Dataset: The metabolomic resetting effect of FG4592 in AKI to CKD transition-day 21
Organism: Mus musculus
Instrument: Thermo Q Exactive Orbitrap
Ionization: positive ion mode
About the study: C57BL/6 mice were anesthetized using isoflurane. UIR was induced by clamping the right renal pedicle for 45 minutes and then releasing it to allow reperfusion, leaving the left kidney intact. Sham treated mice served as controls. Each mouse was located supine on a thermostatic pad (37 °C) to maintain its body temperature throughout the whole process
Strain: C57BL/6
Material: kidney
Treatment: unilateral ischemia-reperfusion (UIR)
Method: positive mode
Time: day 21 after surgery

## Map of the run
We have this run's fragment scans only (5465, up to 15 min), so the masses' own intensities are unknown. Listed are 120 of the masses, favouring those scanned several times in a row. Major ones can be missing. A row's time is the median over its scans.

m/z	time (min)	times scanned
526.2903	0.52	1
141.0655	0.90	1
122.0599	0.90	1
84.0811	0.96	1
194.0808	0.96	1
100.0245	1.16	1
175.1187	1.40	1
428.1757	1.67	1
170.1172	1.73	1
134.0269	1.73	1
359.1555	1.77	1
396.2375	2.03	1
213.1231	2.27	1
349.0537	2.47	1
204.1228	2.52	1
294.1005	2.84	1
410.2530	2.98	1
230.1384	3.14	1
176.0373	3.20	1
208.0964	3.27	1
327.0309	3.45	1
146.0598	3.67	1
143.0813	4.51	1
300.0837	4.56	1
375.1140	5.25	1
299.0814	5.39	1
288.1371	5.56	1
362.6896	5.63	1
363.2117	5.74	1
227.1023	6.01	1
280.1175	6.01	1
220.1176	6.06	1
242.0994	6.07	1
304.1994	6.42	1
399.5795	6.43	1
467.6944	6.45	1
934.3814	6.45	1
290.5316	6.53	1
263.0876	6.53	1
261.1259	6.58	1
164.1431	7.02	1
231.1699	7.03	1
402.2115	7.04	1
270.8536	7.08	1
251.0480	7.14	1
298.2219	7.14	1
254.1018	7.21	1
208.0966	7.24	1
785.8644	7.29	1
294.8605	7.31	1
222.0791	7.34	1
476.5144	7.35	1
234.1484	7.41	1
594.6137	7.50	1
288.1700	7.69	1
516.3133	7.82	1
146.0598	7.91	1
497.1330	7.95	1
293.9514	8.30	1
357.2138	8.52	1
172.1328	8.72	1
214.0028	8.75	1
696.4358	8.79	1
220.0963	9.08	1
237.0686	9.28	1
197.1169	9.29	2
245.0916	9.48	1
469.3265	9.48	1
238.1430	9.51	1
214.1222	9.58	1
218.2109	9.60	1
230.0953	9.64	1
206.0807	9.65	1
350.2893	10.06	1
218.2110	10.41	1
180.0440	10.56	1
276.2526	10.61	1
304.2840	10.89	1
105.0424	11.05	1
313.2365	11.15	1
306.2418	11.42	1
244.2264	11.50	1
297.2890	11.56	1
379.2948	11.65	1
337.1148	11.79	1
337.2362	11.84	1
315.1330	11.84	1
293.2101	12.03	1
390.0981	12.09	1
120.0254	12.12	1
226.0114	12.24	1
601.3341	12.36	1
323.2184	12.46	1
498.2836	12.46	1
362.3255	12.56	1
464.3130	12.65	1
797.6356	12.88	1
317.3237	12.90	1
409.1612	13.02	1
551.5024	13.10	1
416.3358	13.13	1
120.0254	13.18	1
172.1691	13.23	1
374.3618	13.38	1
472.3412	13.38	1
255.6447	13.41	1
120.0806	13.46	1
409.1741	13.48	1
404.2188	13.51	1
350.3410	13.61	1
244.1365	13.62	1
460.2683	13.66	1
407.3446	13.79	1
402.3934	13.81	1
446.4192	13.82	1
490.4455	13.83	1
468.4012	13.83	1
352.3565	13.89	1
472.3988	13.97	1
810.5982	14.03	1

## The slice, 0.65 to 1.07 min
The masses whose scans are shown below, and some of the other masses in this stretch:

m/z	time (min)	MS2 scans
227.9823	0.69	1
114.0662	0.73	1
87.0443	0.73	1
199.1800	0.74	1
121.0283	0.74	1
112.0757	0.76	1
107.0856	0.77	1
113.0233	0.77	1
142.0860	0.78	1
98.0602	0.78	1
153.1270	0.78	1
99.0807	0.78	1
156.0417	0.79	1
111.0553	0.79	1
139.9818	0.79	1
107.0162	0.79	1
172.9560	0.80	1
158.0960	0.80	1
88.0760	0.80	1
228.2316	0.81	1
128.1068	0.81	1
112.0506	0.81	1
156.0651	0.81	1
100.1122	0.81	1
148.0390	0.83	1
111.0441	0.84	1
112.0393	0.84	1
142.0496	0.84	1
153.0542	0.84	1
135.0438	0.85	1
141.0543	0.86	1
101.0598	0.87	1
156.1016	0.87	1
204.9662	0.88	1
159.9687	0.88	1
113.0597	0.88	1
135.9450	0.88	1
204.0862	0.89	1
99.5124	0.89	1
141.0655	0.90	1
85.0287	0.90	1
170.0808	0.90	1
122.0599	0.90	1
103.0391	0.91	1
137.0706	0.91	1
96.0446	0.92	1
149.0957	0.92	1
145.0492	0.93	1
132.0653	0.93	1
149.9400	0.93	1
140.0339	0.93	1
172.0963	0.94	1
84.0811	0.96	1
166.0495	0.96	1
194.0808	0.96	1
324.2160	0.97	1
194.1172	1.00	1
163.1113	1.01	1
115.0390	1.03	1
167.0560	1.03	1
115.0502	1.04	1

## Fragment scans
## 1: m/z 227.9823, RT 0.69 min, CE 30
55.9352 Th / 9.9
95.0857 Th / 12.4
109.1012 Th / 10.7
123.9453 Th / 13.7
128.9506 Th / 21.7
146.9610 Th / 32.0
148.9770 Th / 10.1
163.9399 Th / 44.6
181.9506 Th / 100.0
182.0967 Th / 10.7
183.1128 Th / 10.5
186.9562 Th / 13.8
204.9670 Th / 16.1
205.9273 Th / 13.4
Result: Likely inorganic or metal-containing ion.

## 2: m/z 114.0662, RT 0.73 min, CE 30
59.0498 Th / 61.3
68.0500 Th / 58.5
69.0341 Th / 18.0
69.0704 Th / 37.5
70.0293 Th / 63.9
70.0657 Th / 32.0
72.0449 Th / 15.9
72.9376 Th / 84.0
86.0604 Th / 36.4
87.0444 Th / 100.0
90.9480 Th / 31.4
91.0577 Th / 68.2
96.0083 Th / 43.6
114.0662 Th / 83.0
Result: Best ion formula, uncertain: C4H8N3O+. This spectrum alone may not be enough to confirm it. The spectrum may be mixed.

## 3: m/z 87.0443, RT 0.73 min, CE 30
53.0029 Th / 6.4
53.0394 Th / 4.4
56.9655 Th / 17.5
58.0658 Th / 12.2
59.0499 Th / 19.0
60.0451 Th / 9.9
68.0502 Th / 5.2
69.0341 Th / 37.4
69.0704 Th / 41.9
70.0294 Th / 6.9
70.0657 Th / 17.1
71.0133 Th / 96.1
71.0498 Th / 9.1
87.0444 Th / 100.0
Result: Losses from the precursor: H2O to 69.0341, CO to 59.0499. Small ions: 71.0498 C4H7O+, 71.0133 C3H3O2+, 69.0341 C4H5O+.

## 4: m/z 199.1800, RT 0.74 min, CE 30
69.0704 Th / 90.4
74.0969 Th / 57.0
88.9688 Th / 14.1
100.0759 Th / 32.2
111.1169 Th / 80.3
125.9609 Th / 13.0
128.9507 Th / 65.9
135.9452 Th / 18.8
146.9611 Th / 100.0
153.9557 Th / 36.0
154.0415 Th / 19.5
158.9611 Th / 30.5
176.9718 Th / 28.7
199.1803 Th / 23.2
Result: Best ion formula, uncertain: C11H23N2O+. Some main peaks are unassigned, so the spectrum may be mixed. The spectrum may be mixed.

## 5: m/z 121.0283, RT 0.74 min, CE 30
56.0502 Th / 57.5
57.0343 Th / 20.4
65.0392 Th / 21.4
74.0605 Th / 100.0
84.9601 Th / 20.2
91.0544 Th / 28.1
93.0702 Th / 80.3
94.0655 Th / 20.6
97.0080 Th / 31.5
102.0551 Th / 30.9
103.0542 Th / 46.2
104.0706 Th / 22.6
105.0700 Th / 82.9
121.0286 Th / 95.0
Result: Ion formula C7H5O2+; adduct and structure open. Possibly formed in the source. The spectrum may be mixed.

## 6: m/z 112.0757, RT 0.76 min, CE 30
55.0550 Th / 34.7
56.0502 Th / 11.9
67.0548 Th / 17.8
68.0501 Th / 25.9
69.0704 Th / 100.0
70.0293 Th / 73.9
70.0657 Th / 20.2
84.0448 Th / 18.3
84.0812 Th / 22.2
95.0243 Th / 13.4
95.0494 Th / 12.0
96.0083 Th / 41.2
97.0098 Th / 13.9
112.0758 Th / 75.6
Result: Likely formula C6H9NO ([M+H]+, ion C6H10NO+). The spectrum may be mixed.
Peak assignments: 112.0758: C6H10NO+ precursor; 95.0494: C6H7O+ (NH3 lost); 84.0812: C5H10N+ (CO lost); 84.0448: C4H6NO+ (C2H4 lost); 70.0657: C4H8N+ (C2H2O lost); 70.0293: C3H4NO+ (C3H6 lost); 69.0704: C5H9+ (HNCO lost); 68.0501: C4H6N+ (C2H4O lost); 67.0548: C5H7+ (CH3NO lost); 56.0502: C3H6N+ (C3H4O lost); 55.0550: C4H7+ (C2H3NO lost)

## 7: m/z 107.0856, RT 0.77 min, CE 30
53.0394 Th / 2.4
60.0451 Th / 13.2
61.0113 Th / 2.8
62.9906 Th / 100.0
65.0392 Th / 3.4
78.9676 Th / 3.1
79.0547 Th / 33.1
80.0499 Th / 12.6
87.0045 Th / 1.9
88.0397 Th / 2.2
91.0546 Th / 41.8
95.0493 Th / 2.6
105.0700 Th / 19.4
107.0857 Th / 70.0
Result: Ion formula C8H11+; adduct and structure open. The spectrum may be mixed.

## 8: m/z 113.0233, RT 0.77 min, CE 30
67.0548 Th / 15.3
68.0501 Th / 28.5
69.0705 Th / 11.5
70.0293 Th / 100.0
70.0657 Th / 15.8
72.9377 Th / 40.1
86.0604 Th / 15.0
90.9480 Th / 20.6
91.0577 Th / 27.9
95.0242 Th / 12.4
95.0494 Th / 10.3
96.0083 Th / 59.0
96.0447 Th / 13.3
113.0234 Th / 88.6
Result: Unassigned. The spectrum may be mixed.

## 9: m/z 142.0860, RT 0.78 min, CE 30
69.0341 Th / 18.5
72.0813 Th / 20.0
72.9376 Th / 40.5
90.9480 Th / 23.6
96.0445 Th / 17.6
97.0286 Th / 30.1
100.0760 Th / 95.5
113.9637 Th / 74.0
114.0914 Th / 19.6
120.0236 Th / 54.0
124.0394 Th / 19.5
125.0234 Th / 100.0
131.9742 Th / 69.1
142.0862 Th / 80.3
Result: Ion formula C7H12NO2+; adduct and structure open. The spectrum may be mixed.

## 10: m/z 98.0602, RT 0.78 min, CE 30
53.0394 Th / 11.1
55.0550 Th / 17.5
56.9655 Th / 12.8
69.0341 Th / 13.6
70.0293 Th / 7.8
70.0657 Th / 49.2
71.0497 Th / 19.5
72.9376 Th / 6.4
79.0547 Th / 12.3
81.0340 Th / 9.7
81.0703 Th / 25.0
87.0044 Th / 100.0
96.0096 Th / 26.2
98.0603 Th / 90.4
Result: Best ion formula, uncertain: C5H8NO+. This spectrum alone may not be enough to confirm it. The spectrum may be mixed.

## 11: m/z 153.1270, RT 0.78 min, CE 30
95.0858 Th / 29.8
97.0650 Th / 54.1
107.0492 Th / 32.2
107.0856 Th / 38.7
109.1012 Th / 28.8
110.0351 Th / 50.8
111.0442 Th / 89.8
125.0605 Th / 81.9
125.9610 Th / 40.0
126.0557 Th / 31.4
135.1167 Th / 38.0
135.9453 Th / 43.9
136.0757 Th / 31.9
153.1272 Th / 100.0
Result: Ion formula C10H17O+; adduct and structure open. The spectrum may be mixed.

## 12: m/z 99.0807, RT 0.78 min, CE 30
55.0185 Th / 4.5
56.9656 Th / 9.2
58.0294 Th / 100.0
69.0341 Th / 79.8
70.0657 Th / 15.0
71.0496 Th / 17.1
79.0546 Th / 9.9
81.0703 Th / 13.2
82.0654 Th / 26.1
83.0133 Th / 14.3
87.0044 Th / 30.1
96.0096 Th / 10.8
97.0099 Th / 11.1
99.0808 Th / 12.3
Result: Small ions: 81.0703 C6H9+, 71.0496 C4H7O+, 70.0657 C4H8N+, 69.0341 C4H5O+. The spectrum may be mixed.

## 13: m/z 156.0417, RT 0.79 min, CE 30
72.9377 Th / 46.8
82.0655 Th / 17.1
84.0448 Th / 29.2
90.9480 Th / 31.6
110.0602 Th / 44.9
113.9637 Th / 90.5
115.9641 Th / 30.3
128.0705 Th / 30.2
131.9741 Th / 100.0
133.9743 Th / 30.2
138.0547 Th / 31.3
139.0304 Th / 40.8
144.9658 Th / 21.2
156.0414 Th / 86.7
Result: Best ion formula, uncertain: C8H7NNaO+. This ion alone may not settle the call. Some main peaks are unassigned, so the spectrum may be mixed. The spectrum may be mixed.

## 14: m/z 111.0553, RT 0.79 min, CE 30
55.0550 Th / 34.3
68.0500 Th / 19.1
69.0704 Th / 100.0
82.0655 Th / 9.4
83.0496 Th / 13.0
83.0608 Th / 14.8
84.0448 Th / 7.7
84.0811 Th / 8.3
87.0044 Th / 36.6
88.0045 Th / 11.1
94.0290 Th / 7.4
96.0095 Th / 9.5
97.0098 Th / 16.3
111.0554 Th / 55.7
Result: Best ion formula, uncertain: C5H7N2O+. This spectrum alone may not be enough to confirm it. The spectrum may be mixed.

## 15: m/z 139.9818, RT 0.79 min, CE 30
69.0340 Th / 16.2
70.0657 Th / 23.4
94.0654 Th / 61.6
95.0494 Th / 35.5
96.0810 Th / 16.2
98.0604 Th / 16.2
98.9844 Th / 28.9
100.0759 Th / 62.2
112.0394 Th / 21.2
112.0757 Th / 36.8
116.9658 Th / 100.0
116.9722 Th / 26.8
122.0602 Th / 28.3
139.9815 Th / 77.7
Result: No annotation. The spectrum may be mixed.

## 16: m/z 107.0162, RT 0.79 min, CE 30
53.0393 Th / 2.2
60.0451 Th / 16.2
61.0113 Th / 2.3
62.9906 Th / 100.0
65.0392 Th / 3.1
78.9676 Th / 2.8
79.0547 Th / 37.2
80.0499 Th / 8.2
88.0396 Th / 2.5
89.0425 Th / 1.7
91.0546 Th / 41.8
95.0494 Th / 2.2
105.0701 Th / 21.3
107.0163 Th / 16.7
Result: No confident match or formula. The spectrum may be mixed.

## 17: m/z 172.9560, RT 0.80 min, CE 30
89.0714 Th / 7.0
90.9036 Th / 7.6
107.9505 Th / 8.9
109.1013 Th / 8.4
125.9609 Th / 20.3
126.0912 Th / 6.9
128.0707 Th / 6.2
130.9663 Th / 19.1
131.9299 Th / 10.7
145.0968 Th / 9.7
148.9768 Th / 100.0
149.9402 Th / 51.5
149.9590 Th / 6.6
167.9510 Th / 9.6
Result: Unknown. The spectrum may be mixed.

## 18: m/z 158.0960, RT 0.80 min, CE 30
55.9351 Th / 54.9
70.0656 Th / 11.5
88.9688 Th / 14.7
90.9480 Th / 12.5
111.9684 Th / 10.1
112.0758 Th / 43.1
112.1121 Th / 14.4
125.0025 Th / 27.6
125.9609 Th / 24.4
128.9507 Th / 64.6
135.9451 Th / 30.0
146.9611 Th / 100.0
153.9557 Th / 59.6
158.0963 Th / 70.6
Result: Small ions: 70.0656 C4H8N+. The spectrum may be mixed.

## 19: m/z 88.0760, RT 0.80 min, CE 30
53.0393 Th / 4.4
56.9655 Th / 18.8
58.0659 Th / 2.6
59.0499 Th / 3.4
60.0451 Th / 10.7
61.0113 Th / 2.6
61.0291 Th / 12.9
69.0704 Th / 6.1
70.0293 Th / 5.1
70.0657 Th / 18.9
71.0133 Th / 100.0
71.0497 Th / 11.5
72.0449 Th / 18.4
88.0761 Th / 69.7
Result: Best ion formula, uncertain: C4H10NO+. The spectrum may be mixed.

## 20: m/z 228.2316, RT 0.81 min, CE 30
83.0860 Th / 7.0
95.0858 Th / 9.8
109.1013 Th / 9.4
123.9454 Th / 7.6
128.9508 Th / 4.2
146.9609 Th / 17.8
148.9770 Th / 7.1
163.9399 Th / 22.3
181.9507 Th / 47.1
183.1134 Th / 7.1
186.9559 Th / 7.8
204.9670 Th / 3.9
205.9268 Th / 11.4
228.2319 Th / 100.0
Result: Best ion formula, uncertain: C14H30NO+. This spectrum alone may not be enough to confirm it. The spectrum may be mixed.

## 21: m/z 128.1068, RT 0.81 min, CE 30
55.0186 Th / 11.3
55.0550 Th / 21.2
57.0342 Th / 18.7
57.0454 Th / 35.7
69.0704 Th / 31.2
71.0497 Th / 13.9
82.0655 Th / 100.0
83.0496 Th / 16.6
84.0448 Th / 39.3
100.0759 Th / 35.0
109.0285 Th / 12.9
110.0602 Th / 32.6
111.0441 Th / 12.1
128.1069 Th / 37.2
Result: Likely formula C7H13NO ([M+H]+, ion C7H14NO+). The spectrum may be mixed.
Peak assignments: 128.1069: C7H14NO+ precursor; 100.0759: C5H10NO+ (C2H4 lost); 84.0448: C4H6NO+ (C3H8 lost); 83.0496: C5H7O+ (C2H7N lost); 82.0655: C5H8N+ (C2H6O lost); 71.0497: C4H7O+ (C3H7N lost); 69.0704: C5H9+ (C2H5NO lost); 57.0342: C3H5O+ (C4H9N lost); 55.0550: C4H7+ (C3H7NO lost); 55.0186: C3H3O+ (C4H11N lost)

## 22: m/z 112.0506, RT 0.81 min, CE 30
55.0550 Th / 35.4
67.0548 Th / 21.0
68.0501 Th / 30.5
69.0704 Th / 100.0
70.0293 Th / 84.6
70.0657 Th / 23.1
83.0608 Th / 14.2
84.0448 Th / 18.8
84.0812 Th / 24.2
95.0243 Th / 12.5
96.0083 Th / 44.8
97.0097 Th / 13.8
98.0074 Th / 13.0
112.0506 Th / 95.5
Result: Ion formula C4H6N3O+; adduct and structure open. A better scan would help confirm this. The spectrum may be mixed.

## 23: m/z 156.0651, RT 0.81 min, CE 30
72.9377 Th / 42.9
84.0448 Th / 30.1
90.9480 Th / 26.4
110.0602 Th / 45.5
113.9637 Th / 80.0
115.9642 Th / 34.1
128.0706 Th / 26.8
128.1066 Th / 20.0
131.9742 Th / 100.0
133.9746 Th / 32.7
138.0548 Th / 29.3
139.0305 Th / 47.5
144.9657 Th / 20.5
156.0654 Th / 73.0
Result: Ion formula C7H10NO3+; adduct and structure open. This ion alone may not settle the call. The spectrum may be mixed.

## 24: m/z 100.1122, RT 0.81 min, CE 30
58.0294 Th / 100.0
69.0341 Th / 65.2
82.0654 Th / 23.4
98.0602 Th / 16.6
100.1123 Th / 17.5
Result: Best ion formula, uncertain: C6H14N+. The spectrum may be mixed.

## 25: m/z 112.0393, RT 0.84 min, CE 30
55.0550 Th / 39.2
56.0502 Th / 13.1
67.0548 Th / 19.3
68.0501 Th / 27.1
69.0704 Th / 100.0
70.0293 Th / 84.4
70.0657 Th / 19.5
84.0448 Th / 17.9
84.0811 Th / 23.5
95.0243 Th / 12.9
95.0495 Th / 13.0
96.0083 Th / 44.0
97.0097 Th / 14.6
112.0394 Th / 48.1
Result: Likely formula C5H5NO2 ([M+H]+, ion C5H6NO2+). The spectrum may be mixed.

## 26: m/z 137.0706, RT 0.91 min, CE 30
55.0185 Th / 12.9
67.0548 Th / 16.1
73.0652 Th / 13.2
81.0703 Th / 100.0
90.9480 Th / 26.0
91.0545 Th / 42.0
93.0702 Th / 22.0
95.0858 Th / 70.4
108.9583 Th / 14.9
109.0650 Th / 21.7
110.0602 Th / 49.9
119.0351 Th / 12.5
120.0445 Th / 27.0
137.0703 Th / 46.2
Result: Ion formula C7H9N2O+; adduct and structure open.
Peak assignments: 137.0703: C7H9N2O+ precursor; 120.0445: C7H6NO+ (NH3 lost); 110.0602: C6H8NO+ (HCN lost); 81.0703: C6H9+ (CN2O lost); 67.0548: C5H7+ (C2H2N2O lost); 55.0185: C3H3O+ (C4H6N2 lost)

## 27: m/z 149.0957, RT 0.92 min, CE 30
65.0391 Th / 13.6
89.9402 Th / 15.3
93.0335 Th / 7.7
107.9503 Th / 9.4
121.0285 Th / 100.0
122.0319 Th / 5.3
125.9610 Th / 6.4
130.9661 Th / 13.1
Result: Best ion formula, uncertain: C10H13O+. The spectrum may be mixed.

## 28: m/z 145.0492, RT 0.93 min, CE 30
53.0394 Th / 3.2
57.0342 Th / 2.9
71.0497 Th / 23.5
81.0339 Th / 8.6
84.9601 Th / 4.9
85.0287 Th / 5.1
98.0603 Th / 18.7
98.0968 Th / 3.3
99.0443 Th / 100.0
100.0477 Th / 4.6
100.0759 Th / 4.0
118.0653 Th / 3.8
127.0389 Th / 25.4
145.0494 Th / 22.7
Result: Ion formula C6H9O4+; adduct and structure open.
Peak assignments: 145.0494: C6H9O4+ precursor; 127.0389: C6H7O3+ (H2O lost); 99.0443: C5H7O2+ (CH2O2 lost); 85.0287: C4H5O2+ (C2H4O2 lost); 81.0339: C5H5O+ (CH2O2 + H2O lost); 71.0497: C4H7O+ (C2H2O3 lost)

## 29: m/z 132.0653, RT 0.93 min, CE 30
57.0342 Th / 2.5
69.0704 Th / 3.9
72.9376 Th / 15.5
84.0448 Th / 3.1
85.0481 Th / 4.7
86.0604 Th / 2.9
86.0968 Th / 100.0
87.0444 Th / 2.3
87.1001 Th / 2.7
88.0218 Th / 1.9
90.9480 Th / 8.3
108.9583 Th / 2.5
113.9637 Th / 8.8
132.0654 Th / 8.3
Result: Ion formula C5H10NO3+; adduct and structure open. Some main peaks are unassigned, so the spectrum may be mixed. The spectrum may be mixed.

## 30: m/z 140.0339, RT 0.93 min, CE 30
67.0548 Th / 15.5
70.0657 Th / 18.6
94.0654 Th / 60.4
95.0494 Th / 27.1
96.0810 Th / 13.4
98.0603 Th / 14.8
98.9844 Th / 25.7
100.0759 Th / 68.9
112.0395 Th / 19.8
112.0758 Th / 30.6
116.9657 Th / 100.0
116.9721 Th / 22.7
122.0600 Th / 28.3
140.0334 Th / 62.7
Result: Likely formula C6H5NO3 ([M+H]+, ion C6H6NO3+). Some main peaks are unassigned, so the spectrum may be mixed. The spectrum may be mixed.

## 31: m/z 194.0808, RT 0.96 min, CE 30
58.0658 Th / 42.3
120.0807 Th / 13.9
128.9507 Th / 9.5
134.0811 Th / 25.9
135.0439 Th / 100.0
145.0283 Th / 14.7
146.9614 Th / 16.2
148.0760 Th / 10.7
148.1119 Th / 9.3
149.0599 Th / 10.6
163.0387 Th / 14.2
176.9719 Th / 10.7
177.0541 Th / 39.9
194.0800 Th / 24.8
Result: Ion formula C10H12NO3+; adduct and structure open.
Peak assignments: 194.0800: C10H12NO3+ precursor; 177.0541: C10H9O3+ (NH3 lost); 163.0387: C9H7O3+ (CH5N lost); 149.0599: C9H9O2+ (CH3NO lost); 148.0760: C9H10NO+ (CH2O2 lost); 145.0283: C9H5O2+; 135.0439: C8H7O2+ (C2H5NO lost); 120.0807: C8H10N+ (C2H2O3 lost); 58.0658: C3H8N+

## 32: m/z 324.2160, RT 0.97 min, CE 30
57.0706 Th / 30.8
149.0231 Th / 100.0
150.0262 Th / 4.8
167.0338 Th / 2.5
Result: Likely formula C18H26O4 ([M+NH4]+, ion C18H30NO4+). Class: Benzene and substituted derivatives.
Peak assignments: 149.0231: C8H5O3+; 57.0706: C4H9+

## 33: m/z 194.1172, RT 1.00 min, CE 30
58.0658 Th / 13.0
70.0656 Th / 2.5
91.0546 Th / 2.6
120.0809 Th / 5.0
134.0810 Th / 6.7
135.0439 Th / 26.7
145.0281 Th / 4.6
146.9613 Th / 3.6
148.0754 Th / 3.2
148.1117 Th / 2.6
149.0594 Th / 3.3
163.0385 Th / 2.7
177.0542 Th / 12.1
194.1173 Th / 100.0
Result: Ion formula C11H16NO2+; adduct and structure open.
Peak assignments: 194.1173: C11H16NO2+ precursor; 149.0594: C9H9O2+ (C2H7N lost); 148.1117: C10H14N+ (CH2O2 lost); 148.0754: C9H10NO+ (C2H6O lost); 135.0439: C8H7O2+ (C3H9N lost); 120.0809: C8H10N+ (C3H6O2 lost); 91.0546: C7H7+; 70.0656: C4H8N+; 58.0658: C3H8N+

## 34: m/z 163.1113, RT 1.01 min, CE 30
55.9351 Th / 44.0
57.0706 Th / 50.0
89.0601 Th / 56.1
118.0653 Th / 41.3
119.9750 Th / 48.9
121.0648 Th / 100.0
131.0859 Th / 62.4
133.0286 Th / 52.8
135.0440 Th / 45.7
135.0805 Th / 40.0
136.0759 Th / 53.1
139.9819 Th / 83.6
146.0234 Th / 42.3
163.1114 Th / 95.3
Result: Likely formula C11H14O ([M+H]+, ion C11H15O+). The spectrum may be mixed.

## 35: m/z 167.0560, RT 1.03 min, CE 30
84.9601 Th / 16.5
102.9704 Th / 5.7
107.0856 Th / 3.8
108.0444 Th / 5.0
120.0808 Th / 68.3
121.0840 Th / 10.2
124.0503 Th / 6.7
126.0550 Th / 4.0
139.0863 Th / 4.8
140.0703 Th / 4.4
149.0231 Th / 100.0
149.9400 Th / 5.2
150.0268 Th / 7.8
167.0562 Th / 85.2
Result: Likely formula C6H6N4O2 ([M+H]+, ion C6H7N4O2+). The spectrum may be mixed.
Peak assignments: 167.0562: C6H7N4O2+ precursor; 124.0503: C5H6N3O+ (HNCO lost)

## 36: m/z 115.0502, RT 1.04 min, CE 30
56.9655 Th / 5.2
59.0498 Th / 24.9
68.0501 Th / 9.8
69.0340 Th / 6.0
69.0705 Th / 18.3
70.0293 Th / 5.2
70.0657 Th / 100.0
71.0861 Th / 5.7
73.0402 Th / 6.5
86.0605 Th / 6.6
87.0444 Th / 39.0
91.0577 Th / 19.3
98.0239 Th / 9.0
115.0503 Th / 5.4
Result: Small ions: 98.0239 C4H4NO2+, 87.0444 C4H7O2+, 73.0402 C2H5N2O+, 70.0293 C3H4NO+, 69.0340 C4H5O+, 68.0501 C4H6N+. The spectrum may be mixed.

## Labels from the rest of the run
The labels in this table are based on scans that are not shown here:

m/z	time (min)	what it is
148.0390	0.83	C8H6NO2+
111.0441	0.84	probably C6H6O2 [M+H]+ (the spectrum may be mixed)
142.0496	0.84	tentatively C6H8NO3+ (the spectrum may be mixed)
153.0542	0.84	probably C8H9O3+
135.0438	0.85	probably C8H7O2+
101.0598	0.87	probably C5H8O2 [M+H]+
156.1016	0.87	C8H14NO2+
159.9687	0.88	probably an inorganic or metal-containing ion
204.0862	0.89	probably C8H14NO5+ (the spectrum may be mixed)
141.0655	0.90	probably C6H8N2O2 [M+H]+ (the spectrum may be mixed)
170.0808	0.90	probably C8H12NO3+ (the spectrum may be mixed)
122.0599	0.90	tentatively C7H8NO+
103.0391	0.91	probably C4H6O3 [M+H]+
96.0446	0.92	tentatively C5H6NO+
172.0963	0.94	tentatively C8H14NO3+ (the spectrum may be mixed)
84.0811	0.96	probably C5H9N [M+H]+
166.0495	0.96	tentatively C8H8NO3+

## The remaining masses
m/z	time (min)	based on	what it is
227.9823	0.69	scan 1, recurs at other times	probably an inorganic or metal-containing ion (perhaps background, or a peak's tail)
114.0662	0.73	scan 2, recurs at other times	tentatively C4H8N3O+ (the spectrum may be mixed) (perhaps background, or a peak's tail)
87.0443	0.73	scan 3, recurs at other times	no label (perhaps background, or a peak's tail)
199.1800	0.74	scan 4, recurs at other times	tentatively C11H23N2O+ (the spectrum may be mixed) (perhaps background, or a peak's tail)
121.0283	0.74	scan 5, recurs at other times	probably C7H5O2+ (the spectrum may be mixed) (perhaps background, or a peak's tail)
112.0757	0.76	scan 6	probably C6H9NO [M+H]+ (the spectrum may be mixed)
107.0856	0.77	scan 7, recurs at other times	probably C8H11+ (the spectrum may be mixed) (perhaps background, or a peak's tail)
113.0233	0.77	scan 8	no label
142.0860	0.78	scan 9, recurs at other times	probably C7H12NO2+ (the spectrum may be mixed) (perhaps background, or a peak's tail)
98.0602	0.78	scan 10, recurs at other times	tentatively C5H8NO+ (the spectrum may be mixed) (perhaps background, or a peak's tail)
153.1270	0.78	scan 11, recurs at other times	probably C10H17O+ (the spectrum may be mixed) (perhaps background, or a peak's tail)
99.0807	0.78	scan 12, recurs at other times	no label (perhaps background, or a peak's tail)
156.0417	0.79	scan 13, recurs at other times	tentatively C8H7NNaO+ (the spectrum may be mixed) (perhaps background, or a peak's tail)
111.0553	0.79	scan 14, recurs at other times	tentatively C5H7N2O+ (the spectrum may be mixed) (perhaps background, or a peak's tail)
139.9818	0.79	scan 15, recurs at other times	no label (perhaps background, or a peak's tail)
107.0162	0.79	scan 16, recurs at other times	no label (perhaps background, or a peak's tail)
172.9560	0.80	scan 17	no label
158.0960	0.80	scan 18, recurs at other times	no label (perhaps background, or a peak's tail)
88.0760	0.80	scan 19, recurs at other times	tentatively C4H10NO+ (the spectrum may be mixed) (perhaps background, or a peak's tail)
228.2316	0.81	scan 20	tentatively C14H30NO+ (the spectrum may be mixed)
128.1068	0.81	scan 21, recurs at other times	probably C7H13NO [M+H]+ (the spectrum may be mixed) (perhaps background, or a peak's tail)
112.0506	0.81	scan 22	probably C4H6N3O+ (the spectrum may be mixed)
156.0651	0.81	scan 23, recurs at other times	probably C7H10NO3+ (the spectrum may be mixed) (perhaps background, or a peak's tail)
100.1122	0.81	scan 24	tentatively C6H14N+ (the spectrum may be mixed)
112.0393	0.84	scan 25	probably C5H5NO2 [M+H]+ (the spectrum may be mixed)
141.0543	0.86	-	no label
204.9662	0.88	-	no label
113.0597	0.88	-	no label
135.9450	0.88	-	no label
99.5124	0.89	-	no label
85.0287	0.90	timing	probably [M+H-H2O]+ of the molecule that gives 103.0391 (C4H6O3)
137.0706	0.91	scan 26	C7H9N2O+
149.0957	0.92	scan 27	tentatively C10H13O+ (the spectrum may be mixed)
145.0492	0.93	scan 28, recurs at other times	C6H9O4+ (perhaps background, or a peak's tail)
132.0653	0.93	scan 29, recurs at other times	probably C5H10NO3+ (the spectrum may be mixed) (perhaps background, or a peak's tail)
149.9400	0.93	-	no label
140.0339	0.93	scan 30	probably C6H5NO3 [M+H]+ (the spectrum may be mixed)
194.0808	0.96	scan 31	C10H12NO3+
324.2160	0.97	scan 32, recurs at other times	probably C18H26O4 [M+NH4]+ (perhaps background, or a peak's tail)
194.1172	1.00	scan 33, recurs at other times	C11H16NO2+ (perhaps background, or a peak's tail)
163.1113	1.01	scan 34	probably C11H14O [M+H]+ (the spectrum may be mixed)
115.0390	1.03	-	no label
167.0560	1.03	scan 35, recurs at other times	probably C6H6N4O2 [M+H]+ (the spectrum may be mixed) (perhaps background, or a peak's tail)
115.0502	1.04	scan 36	no label

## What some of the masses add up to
- At 0.91 min, 2 masses probably come from one molecule, C4H6O3: 103.0391 [M+H]+ and 85.0287 [M+H-H2O]+.